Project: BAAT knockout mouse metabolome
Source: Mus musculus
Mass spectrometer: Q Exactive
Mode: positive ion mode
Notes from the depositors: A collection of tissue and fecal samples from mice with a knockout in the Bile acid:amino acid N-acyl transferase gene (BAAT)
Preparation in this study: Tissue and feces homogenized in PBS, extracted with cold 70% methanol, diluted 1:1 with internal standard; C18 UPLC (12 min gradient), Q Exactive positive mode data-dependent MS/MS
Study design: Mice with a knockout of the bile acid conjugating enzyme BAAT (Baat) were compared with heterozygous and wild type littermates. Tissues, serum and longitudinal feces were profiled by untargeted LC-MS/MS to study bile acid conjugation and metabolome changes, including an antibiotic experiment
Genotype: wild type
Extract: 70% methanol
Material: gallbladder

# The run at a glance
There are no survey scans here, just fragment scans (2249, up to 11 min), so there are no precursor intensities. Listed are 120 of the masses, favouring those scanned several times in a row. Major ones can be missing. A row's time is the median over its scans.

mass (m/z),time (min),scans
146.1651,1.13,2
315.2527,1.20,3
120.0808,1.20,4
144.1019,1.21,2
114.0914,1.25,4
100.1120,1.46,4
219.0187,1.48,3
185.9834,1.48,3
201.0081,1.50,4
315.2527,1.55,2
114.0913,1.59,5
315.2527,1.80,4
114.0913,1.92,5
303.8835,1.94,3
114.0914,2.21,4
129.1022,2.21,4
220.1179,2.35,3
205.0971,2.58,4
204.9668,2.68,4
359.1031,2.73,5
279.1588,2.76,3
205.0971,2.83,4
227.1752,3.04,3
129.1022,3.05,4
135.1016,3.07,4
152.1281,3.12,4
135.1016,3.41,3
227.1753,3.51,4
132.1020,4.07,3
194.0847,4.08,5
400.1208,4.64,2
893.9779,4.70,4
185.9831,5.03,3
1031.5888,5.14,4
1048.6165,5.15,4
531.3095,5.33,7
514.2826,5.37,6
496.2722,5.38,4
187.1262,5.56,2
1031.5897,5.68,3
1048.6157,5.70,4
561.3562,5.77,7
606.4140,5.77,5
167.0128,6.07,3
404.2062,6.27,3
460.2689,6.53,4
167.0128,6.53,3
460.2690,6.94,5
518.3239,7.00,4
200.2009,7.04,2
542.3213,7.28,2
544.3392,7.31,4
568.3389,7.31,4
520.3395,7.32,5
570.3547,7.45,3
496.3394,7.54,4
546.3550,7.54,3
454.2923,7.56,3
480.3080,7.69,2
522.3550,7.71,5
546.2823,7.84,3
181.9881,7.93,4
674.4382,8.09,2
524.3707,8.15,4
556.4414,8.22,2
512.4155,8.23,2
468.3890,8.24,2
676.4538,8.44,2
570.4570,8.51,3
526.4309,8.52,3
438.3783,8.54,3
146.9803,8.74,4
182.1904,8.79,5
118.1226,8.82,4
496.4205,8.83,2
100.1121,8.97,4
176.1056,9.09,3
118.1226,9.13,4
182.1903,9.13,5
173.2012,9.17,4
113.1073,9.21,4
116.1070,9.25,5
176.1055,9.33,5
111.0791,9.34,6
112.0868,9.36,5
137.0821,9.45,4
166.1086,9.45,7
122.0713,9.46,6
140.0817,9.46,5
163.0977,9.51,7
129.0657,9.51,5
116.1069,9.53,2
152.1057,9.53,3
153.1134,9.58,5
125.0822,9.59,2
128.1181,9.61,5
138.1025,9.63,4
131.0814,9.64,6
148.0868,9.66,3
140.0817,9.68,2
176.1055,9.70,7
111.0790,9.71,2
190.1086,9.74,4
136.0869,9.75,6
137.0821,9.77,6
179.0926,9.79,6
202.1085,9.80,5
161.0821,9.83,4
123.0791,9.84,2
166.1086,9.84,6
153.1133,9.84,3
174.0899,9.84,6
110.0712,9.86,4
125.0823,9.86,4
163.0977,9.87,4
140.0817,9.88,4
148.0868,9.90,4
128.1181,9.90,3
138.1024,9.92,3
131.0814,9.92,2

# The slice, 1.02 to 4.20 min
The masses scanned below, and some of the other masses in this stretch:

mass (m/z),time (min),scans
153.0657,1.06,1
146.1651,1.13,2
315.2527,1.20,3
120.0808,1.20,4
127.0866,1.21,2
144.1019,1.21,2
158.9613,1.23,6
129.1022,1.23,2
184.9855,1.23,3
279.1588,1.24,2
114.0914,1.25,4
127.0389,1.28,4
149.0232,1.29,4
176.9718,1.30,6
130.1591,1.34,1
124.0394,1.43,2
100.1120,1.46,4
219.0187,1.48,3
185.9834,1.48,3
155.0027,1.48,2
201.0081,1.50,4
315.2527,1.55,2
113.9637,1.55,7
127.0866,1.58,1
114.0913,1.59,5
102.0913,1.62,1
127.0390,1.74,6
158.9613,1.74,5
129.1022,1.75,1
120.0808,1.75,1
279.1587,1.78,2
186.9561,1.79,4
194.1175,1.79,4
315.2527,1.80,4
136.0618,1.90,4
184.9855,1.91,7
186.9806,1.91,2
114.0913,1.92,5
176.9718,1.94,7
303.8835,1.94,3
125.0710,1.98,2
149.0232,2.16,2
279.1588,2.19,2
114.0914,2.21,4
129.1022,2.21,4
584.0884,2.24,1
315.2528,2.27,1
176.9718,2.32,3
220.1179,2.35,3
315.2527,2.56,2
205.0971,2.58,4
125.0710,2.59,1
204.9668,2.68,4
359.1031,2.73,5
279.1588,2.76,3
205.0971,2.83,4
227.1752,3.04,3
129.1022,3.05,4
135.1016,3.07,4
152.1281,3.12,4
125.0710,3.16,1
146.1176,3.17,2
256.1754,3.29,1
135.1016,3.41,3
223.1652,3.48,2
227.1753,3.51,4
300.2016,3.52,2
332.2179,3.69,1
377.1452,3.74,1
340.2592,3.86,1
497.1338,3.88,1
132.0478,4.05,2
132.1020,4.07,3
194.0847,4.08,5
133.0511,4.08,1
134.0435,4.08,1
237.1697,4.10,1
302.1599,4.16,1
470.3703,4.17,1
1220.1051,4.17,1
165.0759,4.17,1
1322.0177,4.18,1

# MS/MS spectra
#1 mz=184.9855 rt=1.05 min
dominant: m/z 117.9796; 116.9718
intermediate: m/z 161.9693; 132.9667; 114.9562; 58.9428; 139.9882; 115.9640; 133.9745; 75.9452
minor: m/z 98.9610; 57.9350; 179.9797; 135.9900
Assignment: Likely inorganic or metal-containing ion. Confidence 0.80.

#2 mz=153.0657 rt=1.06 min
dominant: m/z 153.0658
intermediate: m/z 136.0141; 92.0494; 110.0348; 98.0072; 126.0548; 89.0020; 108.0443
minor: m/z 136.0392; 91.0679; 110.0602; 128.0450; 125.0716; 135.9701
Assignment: Composition C7H9N2O2+; not identified further.

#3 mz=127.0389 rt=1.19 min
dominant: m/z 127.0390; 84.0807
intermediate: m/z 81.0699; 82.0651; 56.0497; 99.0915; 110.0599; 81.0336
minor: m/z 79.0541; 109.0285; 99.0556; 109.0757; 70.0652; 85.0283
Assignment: Precursor loses CH2O2 to 81.0336. By mass alone: 109.0285 C6H5O2+, 85.0283 C4H5O2+, 81.0336 C5H5O+, 79.0541 C6H7+. Formula: undetermined. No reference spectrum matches.

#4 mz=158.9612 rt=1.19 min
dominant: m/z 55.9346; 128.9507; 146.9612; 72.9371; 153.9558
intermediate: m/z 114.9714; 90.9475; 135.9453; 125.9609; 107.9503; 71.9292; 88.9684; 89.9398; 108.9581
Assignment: Likely inorganic or metal-containing ion. Confidence 0.80.

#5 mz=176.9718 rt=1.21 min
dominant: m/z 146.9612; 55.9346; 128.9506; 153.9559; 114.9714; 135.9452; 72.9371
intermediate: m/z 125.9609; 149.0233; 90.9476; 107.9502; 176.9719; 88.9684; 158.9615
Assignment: Likely inorganic or metal-containing ion. Confidence 0.80.

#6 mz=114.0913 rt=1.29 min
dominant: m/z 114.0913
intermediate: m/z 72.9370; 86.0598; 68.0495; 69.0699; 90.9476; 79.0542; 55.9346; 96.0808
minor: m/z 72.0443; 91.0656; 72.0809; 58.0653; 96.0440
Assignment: C6H12NO+; most likely C6H11NO as [M+H]+. No structure assigned. Confidence 0.73.
Annotated peaks:
  58.0653 = C3H8N+ (C3H4O lost)
  68.0495 = C4H6N+ (C2H6O lost)
  69.0699 = C5H9+ (CH3NO lost)
  72.0443 = C3H6NO+ (C3H6 lost)
  72.0809 = C4H10N+ (C2H2O lost)
  79.0542 = C6H7+ (H2O + NH3 lost)
  86.0598 = C4H8NO+ (C2H4 lost)
  96.0808 = C6H10N+ (H2O lost)
  114.0913 = C6H12NO+ precursor
Ranked candidates for C6H11NO [M+H]+:
  Caprolactam, OC1=NCCCCC1: 0.42
  cyclopentanecarboxamide, NC(=O)C1CCCC1: 0.03
  2-hydroxyhexanenitrile, CCCCC(O)C#N: 0.03
  something else: 0.52

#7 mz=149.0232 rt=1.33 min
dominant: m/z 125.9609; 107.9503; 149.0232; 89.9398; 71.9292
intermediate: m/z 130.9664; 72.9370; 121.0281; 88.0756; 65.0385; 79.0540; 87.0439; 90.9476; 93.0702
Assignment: Composition C8H5O3+; not identified further. Possibly formed in the source. Much of the strong signal is not assigned to this ion.

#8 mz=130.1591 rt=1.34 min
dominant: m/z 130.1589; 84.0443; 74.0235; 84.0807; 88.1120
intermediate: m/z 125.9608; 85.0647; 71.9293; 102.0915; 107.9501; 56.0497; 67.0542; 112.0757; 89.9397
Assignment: Tentative composition C8H20N+. Much of the strong signal is not assigned to this ion.

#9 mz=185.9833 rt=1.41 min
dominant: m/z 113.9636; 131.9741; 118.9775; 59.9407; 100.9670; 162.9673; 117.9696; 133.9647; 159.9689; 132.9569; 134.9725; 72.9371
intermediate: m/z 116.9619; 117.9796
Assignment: Likely inorganic or metal-containing ion. Confidence 0.80.

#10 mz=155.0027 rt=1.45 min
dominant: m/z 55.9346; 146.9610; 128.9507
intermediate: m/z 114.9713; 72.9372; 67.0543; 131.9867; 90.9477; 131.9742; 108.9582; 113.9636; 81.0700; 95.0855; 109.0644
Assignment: Likely inorganic or metal-containing ion. Confidence 0.80.

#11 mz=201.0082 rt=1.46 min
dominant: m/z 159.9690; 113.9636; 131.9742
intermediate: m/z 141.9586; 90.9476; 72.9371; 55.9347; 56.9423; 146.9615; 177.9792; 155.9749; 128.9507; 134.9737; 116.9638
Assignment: Likely inorganic or metal-containing ion. Confidence 0.80.

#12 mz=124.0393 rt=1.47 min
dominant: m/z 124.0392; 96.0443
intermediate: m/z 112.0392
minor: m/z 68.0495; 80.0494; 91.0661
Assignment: C6H6NO2+; most likely C6H5NO2 as [M+H]+. No structure assigned. Confidence 0.79.
Annotated peaks:
  68.0495 = C4H6N+ (C2O2 lost)
  80.0494 = C5H6N+ (CO2 lost)
  96.0443 = C5H6NO+ (CO lost)
  124.0392 = C6H6NO2+ precursor

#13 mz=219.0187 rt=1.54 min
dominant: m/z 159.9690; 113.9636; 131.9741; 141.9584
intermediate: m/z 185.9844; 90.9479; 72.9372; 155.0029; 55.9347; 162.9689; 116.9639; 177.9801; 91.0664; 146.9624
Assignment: Likely inorganic or metal-containing ion. Confidence 0.80.

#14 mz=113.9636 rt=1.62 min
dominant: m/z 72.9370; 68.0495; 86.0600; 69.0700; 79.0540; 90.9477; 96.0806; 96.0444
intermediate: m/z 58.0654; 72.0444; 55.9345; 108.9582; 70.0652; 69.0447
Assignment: Probably not a sample metabolite as such: iron adduct ion, FeC2H4NO+. Confidence 0.97.

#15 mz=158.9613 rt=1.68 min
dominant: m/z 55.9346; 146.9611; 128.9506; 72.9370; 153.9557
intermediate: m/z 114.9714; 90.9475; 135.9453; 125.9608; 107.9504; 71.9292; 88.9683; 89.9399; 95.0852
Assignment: Likely salt cluster ion. Confidence 0.80.

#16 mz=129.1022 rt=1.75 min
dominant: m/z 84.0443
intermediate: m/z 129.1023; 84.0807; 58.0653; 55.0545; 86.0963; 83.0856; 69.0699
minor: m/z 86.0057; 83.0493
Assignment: C6H13N2O+; most likely C6H12N2O as [M+H]+. No structure assigned. Confidence 0.70.
Annotated peaks:
  55.0545 = C4H7+ (C2H6N2O lost)
  58.0653 = C3H8N+ (C3H5NO lost)
  69.0699 = C5H9+ (CH4N2O lost)
  84.0443 = C4H6NO+ (C2H7N lost)
  84.0807 = C5H10N+ (CH3NO lost)
  86.0963 = C5H12N+ (HNCO lost)
  129.1023 = C6H13N2O+ precursor

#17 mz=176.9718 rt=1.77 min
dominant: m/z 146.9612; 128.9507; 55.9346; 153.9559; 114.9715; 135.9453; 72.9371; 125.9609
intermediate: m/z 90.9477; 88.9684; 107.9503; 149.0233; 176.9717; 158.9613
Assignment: Likely inorganic or metal-containing ion. Confidence 0.80.

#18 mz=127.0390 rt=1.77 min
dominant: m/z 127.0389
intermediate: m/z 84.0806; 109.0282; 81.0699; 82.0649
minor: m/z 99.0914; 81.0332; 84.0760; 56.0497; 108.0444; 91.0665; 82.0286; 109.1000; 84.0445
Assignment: Precursor loses H2O to 109.0282, CH2O2 to 81.0332. By mass alone: 109.0282 C6H5O2+, 82.0286 C4H4NO+, 81.0332 C5H5O+. Formula: undetermined. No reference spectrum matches.

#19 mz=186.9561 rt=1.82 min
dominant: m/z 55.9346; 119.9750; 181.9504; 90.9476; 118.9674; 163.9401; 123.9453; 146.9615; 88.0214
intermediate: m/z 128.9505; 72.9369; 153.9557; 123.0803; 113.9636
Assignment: Likely inorganic or metal-containing ion. Confidence 0.80.

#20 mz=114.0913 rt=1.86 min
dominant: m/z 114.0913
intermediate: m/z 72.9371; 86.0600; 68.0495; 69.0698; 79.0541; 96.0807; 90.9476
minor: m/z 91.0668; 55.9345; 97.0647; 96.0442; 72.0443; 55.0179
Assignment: Tentatively Caprolactam, OC1=NCCCCC1 (C6H11NO, [M+H]+). Confidence 0.65.
Annotated peaks:
  55.0179 = C3H3O+ (C3H9N lost)
  68.0495 = C4H6N+ (C2H6O lost)
  69.0698 = C5H9+ (CH3NO lost)
  72.0443 = C3H6NO+ (C3H6 lost)
  79.0541 = C6H7+ (H2O + NH3 lost)
  86.0600 = C4H8NO+ (C2H4 lost)
  96.0807 = C6H10N+ (H2O lost)
  97.0647 = C6H9O+ (NH3 lost)
  114.0913 = C6H12NO+ precursor
Ranked candidates:
  Caprolactam, OC1=NCCCCC1 as [M+H]+: 0.65
  Aminocaproic acid, NCCCCCC(=O)O as [M+H-H2O]+: 0.04
  something else: 0.31

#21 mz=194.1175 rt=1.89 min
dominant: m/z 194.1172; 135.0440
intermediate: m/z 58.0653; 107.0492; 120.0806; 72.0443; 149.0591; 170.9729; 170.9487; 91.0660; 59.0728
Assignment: Tentatively (4-carboxyphenyl)methyl-trimethylazanium, C[N+](C)(C)Cc1ccc(C(=O)O)cc1 (C11H16NO2, [M]+). Confidence 0.54.
Annotated peaks:
  58.0653 = C3H8N+ (C8H8O2 lost)
  72.0443 = C3H6NO+ (C8H10O lost)
  107.0492 = C7H7O+ (C4H9NO lost)
  120.0806 = C8H10N+ (C3H6O2 lost)
  135.0440 = C8H7O2+ (C3H9N lost)
  149.0591 = C9H9O2+ (C2H7N lost)
  194.1172 = C11H16NO2+ precursor
Ranked candidates for C11H16NO2 [M]+:
  (4-carboxyphenyl)methyl-trimethylazanium, C[N+](C)(C)Cc1ccc(C(=O)O)cc1: 0.54
  (3-carboxyphenyl)methyl-trimethylazanium, C[N+](C)(C)Cc1cccc(C(=O)O)c1: 0.06
  something else: 0.40

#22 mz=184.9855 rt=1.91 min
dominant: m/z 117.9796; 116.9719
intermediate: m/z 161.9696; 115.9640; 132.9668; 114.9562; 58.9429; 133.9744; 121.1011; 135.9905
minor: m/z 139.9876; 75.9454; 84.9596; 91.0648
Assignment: Likely inorganic or metal-containing ion. Confidence 0.80.

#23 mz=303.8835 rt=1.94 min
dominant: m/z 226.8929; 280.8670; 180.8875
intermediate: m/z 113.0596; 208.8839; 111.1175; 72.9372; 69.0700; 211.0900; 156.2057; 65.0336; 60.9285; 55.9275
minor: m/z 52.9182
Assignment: Likely inorganic or metal-containing ion. Confidence 0.80.

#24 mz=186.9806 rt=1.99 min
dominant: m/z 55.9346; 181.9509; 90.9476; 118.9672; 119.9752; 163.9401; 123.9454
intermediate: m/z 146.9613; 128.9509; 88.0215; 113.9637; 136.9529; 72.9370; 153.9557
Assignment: Likely inorganic or metal-containing ion. Confidence 0.80.

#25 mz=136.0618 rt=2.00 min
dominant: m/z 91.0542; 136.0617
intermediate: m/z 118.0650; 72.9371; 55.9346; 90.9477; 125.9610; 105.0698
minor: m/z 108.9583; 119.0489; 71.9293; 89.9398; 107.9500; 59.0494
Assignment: Composition C5H6N5+; not identified further. Much of the strong signal is not assigned to this ion.

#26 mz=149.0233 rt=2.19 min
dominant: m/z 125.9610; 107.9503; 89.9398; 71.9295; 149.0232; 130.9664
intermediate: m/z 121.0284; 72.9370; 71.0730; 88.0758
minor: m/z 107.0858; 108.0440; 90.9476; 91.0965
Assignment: Composition C8H5O3+; not identified further. Possibly formed in the source. Much of the strong signal is not assigned to this ion.

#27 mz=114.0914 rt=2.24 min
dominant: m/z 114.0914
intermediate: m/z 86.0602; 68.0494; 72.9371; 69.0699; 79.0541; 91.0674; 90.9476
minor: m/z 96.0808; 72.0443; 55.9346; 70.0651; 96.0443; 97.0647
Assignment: C6H12NO+; most likely C6H11NO as [M+H]+. No structure assigned. Confidence 0.71.
Annotated peaks:
  68.0494 = C4H6N+ (C2H6O lost)
  69.0699 = C5H9+ (CH3NO lost)
  70.0651 = C4H8N+ (C2H4O lost)
  72.0443 = C3H6NO+ (C3H6 lost)
  79.0541 = C6H7+ (H2O + NH3 lost)
  86.0602 = C4H8NO+ (C2H4 lost)
  96.0808 = C6H10N+ (H2O lost)
  97.0647 = C6H9O+ (NH3 lost)
  114.0914 = C6H12NO+ precursor
Ranked candidates for C6H11NO [M+H]+:
  Caprolactam, OC1=NCCCCC1: 0.41
  cyclopentanecarboxamide, NC(=O)C1CCCC1: 0.03
  2-hydroxyhexanenitrile, CCCCC(O)C#N: 0.03
  something else: 0.53

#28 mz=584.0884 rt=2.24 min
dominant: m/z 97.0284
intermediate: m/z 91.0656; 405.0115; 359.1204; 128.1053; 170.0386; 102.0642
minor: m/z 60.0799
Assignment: [M+NH4]+ of C15H24N2O17P2; a weak lead is Uridine diphosphate glucose, O=c1nc(O)ccn1C1OC(COP(=O)(O)OP(=O)(O)OC2OC(CO)C(O)C(O)C2O)C(O)C1O or something close to it. Confidence 0.66.
Annotated peaks:
  60.0799 = C3H10N+
  97.0284 = C5H5O2+
  359.1204 = C11H24N2O9P+
  405.0115 = C12H13N3O9P2+•
Ranked candidates for C15H24N2O17P2 [M+NH4]+:
  Uridine diphosphate glucose, O=c1nc(O)ccn1C1OC(COP(=O)(O)OP(=O)(O)OC2OC(CO)C(O)C(O)C2O)C(O)C1O: 0.46
  O=c1ccn(C2OC(COP(=O)(O)OP(=O)(O)OC3OC(C(O)CO)C(O)C3O)C(O)C2O)c(=O)[nH]1: 0.04
  something else: 0.50

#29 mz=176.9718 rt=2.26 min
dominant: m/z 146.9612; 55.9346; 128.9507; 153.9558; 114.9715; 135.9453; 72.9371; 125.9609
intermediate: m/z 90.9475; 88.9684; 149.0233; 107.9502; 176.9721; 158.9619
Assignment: Likely inorganic or metal-containing ion. Confidence 0.80.

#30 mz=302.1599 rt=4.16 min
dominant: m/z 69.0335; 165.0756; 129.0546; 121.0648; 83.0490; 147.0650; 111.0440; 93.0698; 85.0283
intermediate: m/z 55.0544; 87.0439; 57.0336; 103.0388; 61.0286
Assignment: C14H24NO6+; most likely C14H20O6 as [M+NH4]+. No structure assigned. Confidence 0.99.
Annotated peaks:
  55.0544 = C4H7+
  57.0336 = C3H5O+
  61.0286 = C2H5O2+
  69.0335 = C4H5O+
  83.0490 = C5H7O+
  85.0283 = C4H5O2+
  87.0439 = C4H7O2+
  93.0698 = C7H9+
  103.0388 = C4H7O3+ (C10H17NO3 lost)
  111.0440 = C6H7O2+ (C8H17NO4 lost)
  121.0648 = C8H9O+ (C6H15NO5 lost)
  129.0546 = C6H9O3+ (C8H15NO3 lost)
  147.0650 = C6H11O4+ (C8H13NO2 lost)
  165.0756 = C6H13O5+ (C8H11NO lost)
Ranked candidates for C14H20O6 [M+NH4]+:
  Cc1ccc(C2OC(CO)C(O)C(C(O)CO)O2)cc1: 0.17
  Cc1ccc(C2OCC(O)C(C(O)C(O)CO)O2)cc1: 0.12
  something else: 0.71

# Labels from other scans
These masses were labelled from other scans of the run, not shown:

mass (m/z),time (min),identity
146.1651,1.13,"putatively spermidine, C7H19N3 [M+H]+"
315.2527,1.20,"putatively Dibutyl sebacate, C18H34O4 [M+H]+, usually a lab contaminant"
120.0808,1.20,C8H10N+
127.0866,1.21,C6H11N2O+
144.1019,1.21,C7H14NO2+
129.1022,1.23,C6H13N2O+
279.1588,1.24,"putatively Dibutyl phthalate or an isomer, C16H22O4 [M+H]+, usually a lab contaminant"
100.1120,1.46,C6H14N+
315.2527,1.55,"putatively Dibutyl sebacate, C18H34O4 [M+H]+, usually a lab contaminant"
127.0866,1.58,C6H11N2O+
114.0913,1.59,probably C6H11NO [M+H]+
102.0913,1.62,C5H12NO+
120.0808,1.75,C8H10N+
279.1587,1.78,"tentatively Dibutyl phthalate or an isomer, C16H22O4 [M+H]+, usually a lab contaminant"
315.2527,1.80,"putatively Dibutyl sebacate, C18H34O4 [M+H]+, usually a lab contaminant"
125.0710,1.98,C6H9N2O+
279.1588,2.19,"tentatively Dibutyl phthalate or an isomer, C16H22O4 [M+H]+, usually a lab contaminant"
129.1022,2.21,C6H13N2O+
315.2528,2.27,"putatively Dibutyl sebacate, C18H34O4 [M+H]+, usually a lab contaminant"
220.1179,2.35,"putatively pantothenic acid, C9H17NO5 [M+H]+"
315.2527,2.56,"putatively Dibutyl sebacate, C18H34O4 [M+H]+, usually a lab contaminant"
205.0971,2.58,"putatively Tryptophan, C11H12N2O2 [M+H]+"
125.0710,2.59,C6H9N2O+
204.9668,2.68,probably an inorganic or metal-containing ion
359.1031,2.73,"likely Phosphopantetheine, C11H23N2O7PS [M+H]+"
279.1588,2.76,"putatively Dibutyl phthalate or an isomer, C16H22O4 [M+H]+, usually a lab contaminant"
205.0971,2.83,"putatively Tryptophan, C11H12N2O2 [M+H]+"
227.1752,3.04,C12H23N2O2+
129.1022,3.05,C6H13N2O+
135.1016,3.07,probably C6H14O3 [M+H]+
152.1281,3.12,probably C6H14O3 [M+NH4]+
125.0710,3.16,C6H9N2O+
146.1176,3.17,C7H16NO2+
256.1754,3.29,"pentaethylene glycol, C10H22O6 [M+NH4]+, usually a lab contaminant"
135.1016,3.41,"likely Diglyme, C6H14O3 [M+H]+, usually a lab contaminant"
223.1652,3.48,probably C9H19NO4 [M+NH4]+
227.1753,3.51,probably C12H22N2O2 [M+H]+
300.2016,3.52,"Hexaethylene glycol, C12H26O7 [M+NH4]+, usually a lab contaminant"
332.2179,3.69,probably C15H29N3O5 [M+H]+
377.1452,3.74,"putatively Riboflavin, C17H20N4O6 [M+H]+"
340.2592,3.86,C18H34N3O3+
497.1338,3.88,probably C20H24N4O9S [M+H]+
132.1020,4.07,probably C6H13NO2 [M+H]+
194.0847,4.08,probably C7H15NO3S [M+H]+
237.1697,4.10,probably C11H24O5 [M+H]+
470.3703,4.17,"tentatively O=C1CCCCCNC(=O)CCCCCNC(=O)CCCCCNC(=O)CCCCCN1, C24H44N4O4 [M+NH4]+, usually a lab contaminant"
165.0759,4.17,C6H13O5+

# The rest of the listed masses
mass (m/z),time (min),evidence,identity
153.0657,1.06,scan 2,probably C7H9N2O2+
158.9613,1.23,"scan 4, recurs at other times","probably an inorganic or metal-containing ion (perhaps background, or a peak's tail)"
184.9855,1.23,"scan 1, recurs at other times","probably an inorganic or metal-containing ion (perhaps background, or a peak's tail)"
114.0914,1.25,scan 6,probably C6H11NO [M+H]+
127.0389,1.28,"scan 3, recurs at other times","not assigned (perhaps background, or a peak's tail)"
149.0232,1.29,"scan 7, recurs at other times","probably C8H5O3+ (the spectrum may be mixed) (perhaps background, or a peak's tail)"
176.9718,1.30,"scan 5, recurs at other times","probably an inorganic or metal-containing ion (perhaps background, or a peak's tail)"
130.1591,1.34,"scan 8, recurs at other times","tentatively C8H20N+ (the spectrum may be mixed) (perhaps background, or a peak's tail)"
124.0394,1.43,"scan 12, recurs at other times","probably C6H5NO2 [M+H]+ (perhaps background, or a peak's tail)"
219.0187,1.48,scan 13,probably an inorganic or metal-containing ion
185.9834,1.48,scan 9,probably an inorganic or metal-containing ion
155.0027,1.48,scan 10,probably an inorganic or metal-containing ion
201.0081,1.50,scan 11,probably an inorganic or metal-containing ion
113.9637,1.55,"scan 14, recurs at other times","probably an iron adduct ion (perhaps background, or a peak's tail)"
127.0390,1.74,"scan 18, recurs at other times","not assigned (perhaps background, or a peak's tail)"
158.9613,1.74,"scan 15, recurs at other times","probably a salt cluster ion (perhaps background, or a peak's tail)"
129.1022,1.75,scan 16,probably C6H12N2O [M+H]+
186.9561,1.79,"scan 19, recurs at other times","probably an inorganic or metal-containing ion (perhaps background, or a peak's tail)"
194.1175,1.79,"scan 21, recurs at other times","tentatively (4-carboxyphenyl)methyl-trimethylazanium, C11H16NO2 [M]+, usually a lab contaminant (perhaps background, or a peak's tail)"
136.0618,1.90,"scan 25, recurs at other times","probably C5H6N5+ (the spectrum may be mixed) (perhaps background, or a peak's tail)"
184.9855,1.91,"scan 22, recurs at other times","probably an inorganic or metal-containing ion (perhaps background, or a peak's tail)"
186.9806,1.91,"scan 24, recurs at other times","probably an inorganic or metal-containing ion (perhaps background, or a peak's tail)"
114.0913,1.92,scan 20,"tentatively Caprolactam, C6H11NO [M+H]+, usually a lab contaminant"
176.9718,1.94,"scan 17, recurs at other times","probably an inorganic or metal-containing ion (perhaps background, or a peak's tail)"
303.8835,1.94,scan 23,probably an inorganic or metal-containing ion
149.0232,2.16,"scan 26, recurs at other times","probably C8H5O3+ (the spectrum may be mixed) (perhaps background, or a peak's tail)"
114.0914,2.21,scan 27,probably C6H11NO [M+H]+
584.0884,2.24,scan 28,"tentatively Uridine diphosphate glucose or an isomer, C15H24N2O17P2 [M+NH4]+"
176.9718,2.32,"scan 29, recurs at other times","probably an inorganic or metal-containing ion (perhaps background, or a peak's tail)"
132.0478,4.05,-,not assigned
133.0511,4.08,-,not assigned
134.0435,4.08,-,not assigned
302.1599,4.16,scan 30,probably C14H20O6 [M+NH4]+
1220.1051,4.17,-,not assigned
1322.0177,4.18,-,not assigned